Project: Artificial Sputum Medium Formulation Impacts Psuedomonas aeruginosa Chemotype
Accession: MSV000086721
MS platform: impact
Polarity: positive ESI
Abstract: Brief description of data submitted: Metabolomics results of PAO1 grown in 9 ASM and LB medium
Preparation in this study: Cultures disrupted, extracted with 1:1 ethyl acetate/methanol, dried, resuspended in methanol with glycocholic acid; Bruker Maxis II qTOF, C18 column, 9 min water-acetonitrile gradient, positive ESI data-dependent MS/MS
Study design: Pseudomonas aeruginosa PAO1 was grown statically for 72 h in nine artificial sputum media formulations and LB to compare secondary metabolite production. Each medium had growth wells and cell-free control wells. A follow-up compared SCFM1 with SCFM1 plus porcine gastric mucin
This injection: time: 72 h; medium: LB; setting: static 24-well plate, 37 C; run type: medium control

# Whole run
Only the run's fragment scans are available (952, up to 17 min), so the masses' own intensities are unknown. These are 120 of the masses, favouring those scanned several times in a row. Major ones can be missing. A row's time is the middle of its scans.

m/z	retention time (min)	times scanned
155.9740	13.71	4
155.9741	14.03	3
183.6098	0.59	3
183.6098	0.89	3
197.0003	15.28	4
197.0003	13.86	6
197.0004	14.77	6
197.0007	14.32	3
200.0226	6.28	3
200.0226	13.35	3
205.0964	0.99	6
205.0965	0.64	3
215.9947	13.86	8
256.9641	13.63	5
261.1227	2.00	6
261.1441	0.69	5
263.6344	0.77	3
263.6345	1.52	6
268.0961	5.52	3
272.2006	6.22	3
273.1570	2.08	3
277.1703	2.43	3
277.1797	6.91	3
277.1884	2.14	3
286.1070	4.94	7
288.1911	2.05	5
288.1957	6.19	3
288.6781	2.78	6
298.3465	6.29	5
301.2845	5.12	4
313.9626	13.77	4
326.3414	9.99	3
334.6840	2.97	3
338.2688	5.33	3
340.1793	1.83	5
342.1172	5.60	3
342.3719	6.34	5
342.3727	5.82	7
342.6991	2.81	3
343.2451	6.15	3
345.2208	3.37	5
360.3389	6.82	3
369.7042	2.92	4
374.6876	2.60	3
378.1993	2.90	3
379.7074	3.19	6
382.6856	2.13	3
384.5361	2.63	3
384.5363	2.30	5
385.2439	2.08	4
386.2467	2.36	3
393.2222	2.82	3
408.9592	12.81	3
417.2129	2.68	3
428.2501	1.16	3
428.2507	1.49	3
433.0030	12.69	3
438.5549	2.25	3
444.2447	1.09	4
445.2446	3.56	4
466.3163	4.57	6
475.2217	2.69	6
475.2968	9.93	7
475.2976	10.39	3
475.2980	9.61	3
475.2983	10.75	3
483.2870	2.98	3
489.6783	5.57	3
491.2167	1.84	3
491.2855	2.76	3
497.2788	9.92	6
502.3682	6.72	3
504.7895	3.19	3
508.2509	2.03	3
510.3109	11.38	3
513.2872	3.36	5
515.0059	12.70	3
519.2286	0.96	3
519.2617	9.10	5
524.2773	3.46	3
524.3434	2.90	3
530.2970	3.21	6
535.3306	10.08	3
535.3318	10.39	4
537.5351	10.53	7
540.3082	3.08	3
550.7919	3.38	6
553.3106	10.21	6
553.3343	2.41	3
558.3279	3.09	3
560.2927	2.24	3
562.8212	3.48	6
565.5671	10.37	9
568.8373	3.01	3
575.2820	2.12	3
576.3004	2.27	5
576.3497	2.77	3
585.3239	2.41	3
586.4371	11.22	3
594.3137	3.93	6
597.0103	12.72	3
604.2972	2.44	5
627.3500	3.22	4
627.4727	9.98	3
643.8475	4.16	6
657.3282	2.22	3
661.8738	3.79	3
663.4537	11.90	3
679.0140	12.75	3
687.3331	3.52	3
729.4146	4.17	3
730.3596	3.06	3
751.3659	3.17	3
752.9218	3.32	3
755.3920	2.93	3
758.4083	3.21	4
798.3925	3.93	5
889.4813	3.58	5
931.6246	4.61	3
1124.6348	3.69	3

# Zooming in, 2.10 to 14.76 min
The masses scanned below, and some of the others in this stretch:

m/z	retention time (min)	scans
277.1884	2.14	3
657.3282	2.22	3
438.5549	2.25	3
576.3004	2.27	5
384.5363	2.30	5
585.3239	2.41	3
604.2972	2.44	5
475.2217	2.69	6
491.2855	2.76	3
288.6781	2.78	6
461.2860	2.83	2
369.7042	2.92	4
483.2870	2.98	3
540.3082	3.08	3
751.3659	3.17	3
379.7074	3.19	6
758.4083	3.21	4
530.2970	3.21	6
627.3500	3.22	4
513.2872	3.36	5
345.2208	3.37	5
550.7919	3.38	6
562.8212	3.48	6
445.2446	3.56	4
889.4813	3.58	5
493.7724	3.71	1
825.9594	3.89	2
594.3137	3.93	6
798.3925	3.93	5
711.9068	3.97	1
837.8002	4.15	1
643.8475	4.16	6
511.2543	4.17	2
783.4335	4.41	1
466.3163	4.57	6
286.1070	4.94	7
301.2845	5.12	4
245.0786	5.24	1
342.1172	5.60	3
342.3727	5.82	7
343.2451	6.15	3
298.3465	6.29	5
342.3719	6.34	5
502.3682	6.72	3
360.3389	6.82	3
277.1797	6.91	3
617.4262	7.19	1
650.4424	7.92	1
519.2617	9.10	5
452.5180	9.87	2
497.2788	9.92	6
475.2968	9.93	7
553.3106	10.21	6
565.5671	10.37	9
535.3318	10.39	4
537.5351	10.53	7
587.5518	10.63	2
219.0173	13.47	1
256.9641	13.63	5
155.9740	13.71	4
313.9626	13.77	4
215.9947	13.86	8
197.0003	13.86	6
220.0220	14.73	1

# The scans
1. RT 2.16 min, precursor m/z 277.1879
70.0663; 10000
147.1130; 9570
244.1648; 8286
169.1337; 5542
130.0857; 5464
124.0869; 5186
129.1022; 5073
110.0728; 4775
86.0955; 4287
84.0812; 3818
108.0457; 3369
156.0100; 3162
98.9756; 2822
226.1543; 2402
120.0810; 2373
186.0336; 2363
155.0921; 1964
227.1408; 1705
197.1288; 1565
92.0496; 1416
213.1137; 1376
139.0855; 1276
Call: Fragments with one fitting formula: 86.0955 C5H12N+, 84.0812 C5H10N+, 70.0663 C4H8N+.

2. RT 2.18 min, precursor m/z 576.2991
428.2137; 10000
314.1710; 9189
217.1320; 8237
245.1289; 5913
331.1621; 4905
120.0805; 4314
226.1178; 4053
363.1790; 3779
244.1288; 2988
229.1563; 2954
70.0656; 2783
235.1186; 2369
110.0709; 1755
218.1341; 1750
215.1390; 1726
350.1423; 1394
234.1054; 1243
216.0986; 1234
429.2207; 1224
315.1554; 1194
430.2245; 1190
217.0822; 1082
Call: Fragments with one fitting formula: 120.0805 C8H10N+, 70.0656 C4H8N+.

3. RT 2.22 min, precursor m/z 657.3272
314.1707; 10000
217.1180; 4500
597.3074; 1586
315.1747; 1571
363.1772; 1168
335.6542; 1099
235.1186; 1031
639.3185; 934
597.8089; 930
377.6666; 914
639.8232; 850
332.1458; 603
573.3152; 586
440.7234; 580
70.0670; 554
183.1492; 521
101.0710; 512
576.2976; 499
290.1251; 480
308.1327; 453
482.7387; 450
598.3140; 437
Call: Tentative formulas, best first: C40H46N2NaO5+, score 0.35. Losses from the precursor: C2H4O2 to 597.3074. Fragments with one fitting formula: 101.0710 C4H9N2O+.

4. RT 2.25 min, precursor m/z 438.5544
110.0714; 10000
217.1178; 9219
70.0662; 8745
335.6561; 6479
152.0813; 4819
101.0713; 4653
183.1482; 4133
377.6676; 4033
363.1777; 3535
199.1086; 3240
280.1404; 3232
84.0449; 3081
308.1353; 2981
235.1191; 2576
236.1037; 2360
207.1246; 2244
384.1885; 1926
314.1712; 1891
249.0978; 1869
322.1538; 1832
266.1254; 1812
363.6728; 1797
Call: Fragments with one fitting formula: 101.0713 C4H9N2O+, 84.0449 C4H6NO+, 70.0662 C4H8N+.

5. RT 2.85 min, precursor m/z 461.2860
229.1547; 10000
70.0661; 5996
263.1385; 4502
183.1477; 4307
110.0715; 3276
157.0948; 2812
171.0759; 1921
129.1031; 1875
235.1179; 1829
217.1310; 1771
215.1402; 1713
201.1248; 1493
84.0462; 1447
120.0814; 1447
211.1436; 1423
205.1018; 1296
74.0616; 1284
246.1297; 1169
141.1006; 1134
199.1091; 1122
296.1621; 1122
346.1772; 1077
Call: Fragments with one fitting formula: 129.1031 C6H13N2O+, 120.0814 C8H10N+, 70.0661 C4H8N+.

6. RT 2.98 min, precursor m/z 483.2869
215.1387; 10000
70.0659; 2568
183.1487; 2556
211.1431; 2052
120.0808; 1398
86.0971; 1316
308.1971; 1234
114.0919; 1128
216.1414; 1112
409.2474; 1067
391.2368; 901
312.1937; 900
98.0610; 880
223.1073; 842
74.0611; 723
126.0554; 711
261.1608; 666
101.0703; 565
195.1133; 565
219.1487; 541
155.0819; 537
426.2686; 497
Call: Tentative formulas, best first: C25H43N2O5S+, score 0.15. Fragments with one fitting formula: 120.0808 C8H10N+, 101.0703 C4H9N2O+, 98.0610 C5H8NO+, 86.0971 C5H12N+, 74.0611 C3H8NO+, 70.0659 C4H8N+.

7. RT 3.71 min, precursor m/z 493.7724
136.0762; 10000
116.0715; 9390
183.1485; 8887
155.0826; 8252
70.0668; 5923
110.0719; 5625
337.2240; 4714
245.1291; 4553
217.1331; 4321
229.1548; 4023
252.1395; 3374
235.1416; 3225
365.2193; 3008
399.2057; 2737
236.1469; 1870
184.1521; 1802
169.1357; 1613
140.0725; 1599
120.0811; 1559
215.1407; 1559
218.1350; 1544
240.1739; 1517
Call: Fragments with one fitting formula: 120.0811 C8H10N+, 116.0715 C5H10NO2+.

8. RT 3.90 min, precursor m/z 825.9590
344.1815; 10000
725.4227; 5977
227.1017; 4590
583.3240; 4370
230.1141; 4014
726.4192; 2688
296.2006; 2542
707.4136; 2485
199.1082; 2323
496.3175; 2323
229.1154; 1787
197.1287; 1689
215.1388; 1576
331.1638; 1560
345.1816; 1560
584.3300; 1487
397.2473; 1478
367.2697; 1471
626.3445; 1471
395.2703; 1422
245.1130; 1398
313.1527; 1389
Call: Not annotated.

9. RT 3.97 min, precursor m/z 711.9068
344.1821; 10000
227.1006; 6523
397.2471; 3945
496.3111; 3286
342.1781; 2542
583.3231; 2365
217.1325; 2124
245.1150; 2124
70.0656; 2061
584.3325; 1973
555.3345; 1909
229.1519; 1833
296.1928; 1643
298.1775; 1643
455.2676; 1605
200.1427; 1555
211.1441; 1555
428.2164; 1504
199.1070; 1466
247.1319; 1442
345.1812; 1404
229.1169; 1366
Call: Fragments with one fitting formula: 70.0656 C4H8N+.

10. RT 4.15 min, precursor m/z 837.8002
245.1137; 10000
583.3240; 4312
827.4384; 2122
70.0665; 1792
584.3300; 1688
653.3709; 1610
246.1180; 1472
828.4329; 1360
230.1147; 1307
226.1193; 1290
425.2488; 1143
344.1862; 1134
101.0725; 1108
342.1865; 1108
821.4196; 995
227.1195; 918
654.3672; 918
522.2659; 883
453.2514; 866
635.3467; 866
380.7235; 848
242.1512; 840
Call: Fragments with one fitting formula: 70.0665 C4H8N+.

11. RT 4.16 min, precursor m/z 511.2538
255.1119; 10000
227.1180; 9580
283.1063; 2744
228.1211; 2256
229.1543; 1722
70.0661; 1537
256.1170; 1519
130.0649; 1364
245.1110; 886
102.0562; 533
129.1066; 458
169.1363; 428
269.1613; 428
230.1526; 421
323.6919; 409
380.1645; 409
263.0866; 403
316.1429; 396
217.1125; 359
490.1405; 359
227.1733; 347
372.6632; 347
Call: C27H35N4O6+; most likely C27H34N4O6 as [M+H]+. No structure assigned. Estimated probability 0.88.
Peak assignments:
- 70.0661: C4H8N+
- 102.0562: C4H8NO2+
- 130.0649: C9H8N+
- 227.1180: C14H15N2O+
- 229.1543: C11H21N2O3+
- 255.1119: C15H15N2O2+
- 263.0866: C21H11+
- 269.1613: C12H21N4O3+
- 283.1063: C16H15N2O3+
- 380.1645: C26H22NO2+

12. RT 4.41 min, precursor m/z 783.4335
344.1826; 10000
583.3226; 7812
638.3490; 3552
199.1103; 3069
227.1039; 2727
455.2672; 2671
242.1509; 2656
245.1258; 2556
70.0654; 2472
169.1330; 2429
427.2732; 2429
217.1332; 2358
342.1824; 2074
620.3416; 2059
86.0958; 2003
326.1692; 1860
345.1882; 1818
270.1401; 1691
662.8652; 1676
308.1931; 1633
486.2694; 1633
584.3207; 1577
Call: Fragments with one fitting formula: 86.0958 C5H12N+, 70.0654 C4H8N+.

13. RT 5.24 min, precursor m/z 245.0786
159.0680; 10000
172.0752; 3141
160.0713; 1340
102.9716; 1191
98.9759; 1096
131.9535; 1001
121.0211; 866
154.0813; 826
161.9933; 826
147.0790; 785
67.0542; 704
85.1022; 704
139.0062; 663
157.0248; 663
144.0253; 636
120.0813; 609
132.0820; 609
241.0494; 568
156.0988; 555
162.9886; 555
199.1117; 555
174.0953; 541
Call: Fragments with one fitting formula: 85.1022 C6H13+, 67.0542 C5H7+.

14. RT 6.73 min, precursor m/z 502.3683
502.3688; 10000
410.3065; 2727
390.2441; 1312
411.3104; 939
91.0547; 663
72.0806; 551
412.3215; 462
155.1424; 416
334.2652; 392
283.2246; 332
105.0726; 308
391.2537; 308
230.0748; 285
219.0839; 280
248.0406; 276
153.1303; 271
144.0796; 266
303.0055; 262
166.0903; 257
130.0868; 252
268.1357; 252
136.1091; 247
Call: Ion formula probably C34H48NO2+. Estimated probability 0.57.
Peak assignments:
- 72.0806: C4H10N+
- 91.0547: C7H7+
- 130.0868: C6H12NO2+
- 144.0796: C10H10N+
- 155.1424: C10H19O+
- 390.2441: C26H32NO2+ loss of C8H16
- 410.3065: C27H40NO2+ loss of C7H8
- 412.3215: C27H42NO2+ loss of C7H6
- 502.3688: C34H48NO2+ (precursor)

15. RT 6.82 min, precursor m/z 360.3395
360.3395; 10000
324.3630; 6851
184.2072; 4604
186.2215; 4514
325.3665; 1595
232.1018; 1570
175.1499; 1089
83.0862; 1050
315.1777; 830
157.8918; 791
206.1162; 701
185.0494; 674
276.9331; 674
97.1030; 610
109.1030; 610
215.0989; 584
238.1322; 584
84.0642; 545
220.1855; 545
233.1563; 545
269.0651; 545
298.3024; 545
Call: Losses from the precursor: HCl to 324.3630. Fragments with one fitting formula: 83.0862 C6H11+.

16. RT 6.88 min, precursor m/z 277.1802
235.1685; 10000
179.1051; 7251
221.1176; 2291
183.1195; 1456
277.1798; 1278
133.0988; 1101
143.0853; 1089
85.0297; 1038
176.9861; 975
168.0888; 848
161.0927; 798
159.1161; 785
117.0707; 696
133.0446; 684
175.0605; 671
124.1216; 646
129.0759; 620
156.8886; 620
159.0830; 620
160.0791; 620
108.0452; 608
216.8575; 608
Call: C17H25O3+; most likely C17H24O3 as [M+H]+. No structure assigned. Estimated probability 0.77.
Peak assignments:
- 85.0297: C4H5O2+ loss of C13H20O
- 117.0707: C9H9+ loss of C8H16O3
- 143.0853: C11H11+ loss of C6H14O3
- 159.1161: C12H15+ loss of C5H10O3
- 221.1176: C13H17O3+ loss of C4H8
- 235.1685: C15H23O2+ loss of C2H2O
- 277.1798: C17H25O3+ (precursor)

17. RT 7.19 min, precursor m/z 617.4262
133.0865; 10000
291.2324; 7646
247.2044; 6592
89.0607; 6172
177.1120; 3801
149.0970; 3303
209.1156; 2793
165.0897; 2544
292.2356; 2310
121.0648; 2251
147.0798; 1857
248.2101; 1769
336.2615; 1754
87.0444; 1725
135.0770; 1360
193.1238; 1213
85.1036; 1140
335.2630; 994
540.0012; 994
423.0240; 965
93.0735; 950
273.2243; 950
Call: Likely Nonoxynol-9, CCCCCCCCCc1ccc(OCCOCCOCCOCCOCCOCCOCCOCCOCCO)cc1 or a close isomer (C33H60O10, [M+H]+). Estimated probability 0.86.
Candidates for C33H60O10 [M+H]+, with the chance of each:
- Nonoxynol-9, CCCCCCCCCc1ccc(OCCOCCOCCOCCOCCOCCOCCOCCOCCO)cc1, p=36%
- CCC(C)CC(C)(CC)c1ccc(OCCOCCOCCOCCOCCOCCOCCOCCOCCO)cc1, p=13%
- CCC(C)CCC(CC)c1ccc(OCCOCCOCCOCCOCCOCCOCCOCCOCCO)cc1, p=9%
- CCCCCCC(C)(C)c1ccc(OCCOCCOCCOCCOCCOCCOCCOCCOCCO)cc1, p=6%
- not listed, p=36%
Peak assignments:
- 87.0444: C4H7O2+
- 89.0607: C4H9O2+
- 121.0648: C8H9O+
- 133.0865: C6H13O3+
- 147.0798: C10H11O+
- 149.0970: C10H13O+
- 177.1120: C8H17O4+
- 193.1238: C12H17O2+
- 247.2044: C17H27O+
- 291.2324: C19H31O2+

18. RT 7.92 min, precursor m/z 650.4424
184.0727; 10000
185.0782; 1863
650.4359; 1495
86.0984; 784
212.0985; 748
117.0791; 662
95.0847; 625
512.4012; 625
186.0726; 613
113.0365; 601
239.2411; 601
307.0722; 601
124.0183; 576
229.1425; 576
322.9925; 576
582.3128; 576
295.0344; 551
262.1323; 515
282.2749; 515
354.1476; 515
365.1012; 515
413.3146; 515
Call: Ion formula probably C33H65NO9P+. A better scan would help confirm this. Estimated probability 0.56.
Peak assignments:
- 95.0847: C7H11+
- 113.0365: C2H10O3P+
- 184.0727: C5H15NO4P+
- 229.1425: C12H21O4+
- 307.0722: C15H16O5P+
- 650.4359: C33H65NO9P+ (precursor)

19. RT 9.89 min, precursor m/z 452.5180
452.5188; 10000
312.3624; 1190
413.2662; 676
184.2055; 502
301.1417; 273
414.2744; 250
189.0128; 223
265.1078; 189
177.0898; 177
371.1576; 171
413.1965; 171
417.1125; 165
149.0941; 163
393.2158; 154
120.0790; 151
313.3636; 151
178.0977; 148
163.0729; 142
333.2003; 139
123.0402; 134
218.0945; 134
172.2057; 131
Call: C31H66N+; most likely C31H66N as [M]+. No structure assigned.

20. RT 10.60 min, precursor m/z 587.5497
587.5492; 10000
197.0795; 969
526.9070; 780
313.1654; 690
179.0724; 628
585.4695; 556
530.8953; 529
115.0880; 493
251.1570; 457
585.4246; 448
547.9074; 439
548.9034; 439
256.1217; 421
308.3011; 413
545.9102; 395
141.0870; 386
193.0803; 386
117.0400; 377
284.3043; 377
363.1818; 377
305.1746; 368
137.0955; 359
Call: Ion formula probably C36H72N2NaO2+. This ion alone may not settle the call.

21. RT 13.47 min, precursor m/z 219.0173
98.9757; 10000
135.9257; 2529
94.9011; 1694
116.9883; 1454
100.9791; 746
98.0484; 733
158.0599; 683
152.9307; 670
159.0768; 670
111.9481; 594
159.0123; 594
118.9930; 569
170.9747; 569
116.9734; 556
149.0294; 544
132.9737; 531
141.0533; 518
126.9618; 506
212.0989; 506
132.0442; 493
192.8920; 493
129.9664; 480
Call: Reads as inorganic or metal-containing ion. Estimated probability 0.80.

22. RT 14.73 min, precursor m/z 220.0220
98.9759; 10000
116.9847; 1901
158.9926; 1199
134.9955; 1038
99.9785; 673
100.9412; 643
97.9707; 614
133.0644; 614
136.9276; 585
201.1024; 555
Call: Reads as inorganic or metal-containing ion. A better scan would help confirm this. Estimated probability 0.74.

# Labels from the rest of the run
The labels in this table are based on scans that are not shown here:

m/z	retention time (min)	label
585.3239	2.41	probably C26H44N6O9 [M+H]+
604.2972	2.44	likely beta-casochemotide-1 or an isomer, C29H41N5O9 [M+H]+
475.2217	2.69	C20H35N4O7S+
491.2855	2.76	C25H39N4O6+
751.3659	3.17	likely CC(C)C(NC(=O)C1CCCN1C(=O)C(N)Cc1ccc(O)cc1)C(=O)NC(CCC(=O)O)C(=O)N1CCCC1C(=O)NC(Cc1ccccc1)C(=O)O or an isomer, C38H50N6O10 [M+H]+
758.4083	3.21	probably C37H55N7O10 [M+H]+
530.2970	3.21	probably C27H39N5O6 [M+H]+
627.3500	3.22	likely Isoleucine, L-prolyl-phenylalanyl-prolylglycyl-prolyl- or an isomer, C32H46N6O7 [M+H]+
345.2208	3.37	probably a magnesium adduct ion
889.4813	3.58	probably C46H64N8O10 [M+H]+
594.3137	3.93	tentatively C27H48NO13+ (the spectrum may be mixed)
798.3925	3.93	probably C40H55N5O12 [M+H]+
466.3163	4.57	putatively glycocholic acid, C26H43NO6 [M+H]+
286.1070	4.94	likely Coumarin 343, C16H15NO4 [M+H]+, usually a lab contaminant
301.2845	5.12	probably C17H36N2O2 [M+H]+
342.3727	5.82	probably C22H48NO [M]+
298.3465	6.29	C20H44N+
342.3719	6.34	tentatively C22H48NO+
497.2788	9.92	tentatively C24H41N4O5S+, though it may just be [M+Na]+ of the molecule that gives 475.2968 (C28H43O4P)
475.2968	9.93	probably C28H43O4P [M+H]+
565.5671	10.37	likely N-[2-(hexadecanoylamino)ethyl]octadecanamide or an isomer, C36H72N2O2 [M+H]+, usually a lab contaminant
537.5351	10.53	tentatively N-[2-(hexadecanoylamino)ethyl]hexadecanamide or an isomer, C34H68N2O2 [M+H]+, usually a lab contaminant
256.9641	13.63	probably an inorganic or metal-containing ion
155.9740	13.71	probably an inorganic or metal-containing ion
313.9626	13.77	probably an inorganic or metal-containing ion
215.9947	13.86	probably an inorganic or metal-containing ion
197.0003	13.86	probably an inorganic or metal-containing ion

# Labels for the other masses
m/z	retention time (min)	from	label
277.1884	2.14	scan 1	not assigned
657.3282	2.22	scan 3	not assigned
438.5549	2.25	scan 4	not assigned
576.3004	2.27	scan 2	not assigned
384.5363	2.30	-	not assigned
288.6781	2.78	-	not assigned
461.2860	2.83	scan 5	not assigned
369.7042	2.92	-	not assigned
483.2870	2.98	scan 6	not assigned
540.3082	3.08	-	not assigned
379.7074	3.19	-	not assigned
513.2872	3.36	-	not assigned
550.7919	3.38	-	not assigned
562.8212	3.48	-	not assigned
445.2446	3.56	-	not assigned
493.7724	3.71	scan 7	not assigned
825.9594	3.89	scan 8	not assigned
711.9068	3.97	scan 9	not assigned
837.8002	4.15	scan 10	not assigned
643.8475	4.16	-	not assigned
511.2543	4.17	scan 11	probably C27H34N4O6 [M+H]+
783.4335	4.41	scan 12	not assigned
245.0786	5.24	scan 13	not assigned
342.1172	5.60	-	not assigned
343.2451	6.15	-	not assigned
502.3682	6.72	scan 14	tentatively C34H48NO2+
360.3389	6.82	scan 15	not assigned
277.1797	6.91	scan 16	probably C17H24O3 [M+H]+
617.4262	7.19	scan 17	likely Nonoxynol-9 or an isomer, C33H60O10 [M+H]+, usually a lab contaminant
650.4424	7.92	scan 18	tentatively C33H65NO9P+
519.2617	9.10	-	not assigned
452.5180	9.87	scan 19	probably C31H66N [M]+
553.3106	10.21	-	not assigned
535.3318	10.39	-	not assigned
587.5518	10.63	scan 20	tentatively C36H72N2NaO2+
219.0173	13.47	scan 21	probably an inorganic or metal-containing ion
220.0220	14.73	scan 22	probably an inorganic or metal-containing ion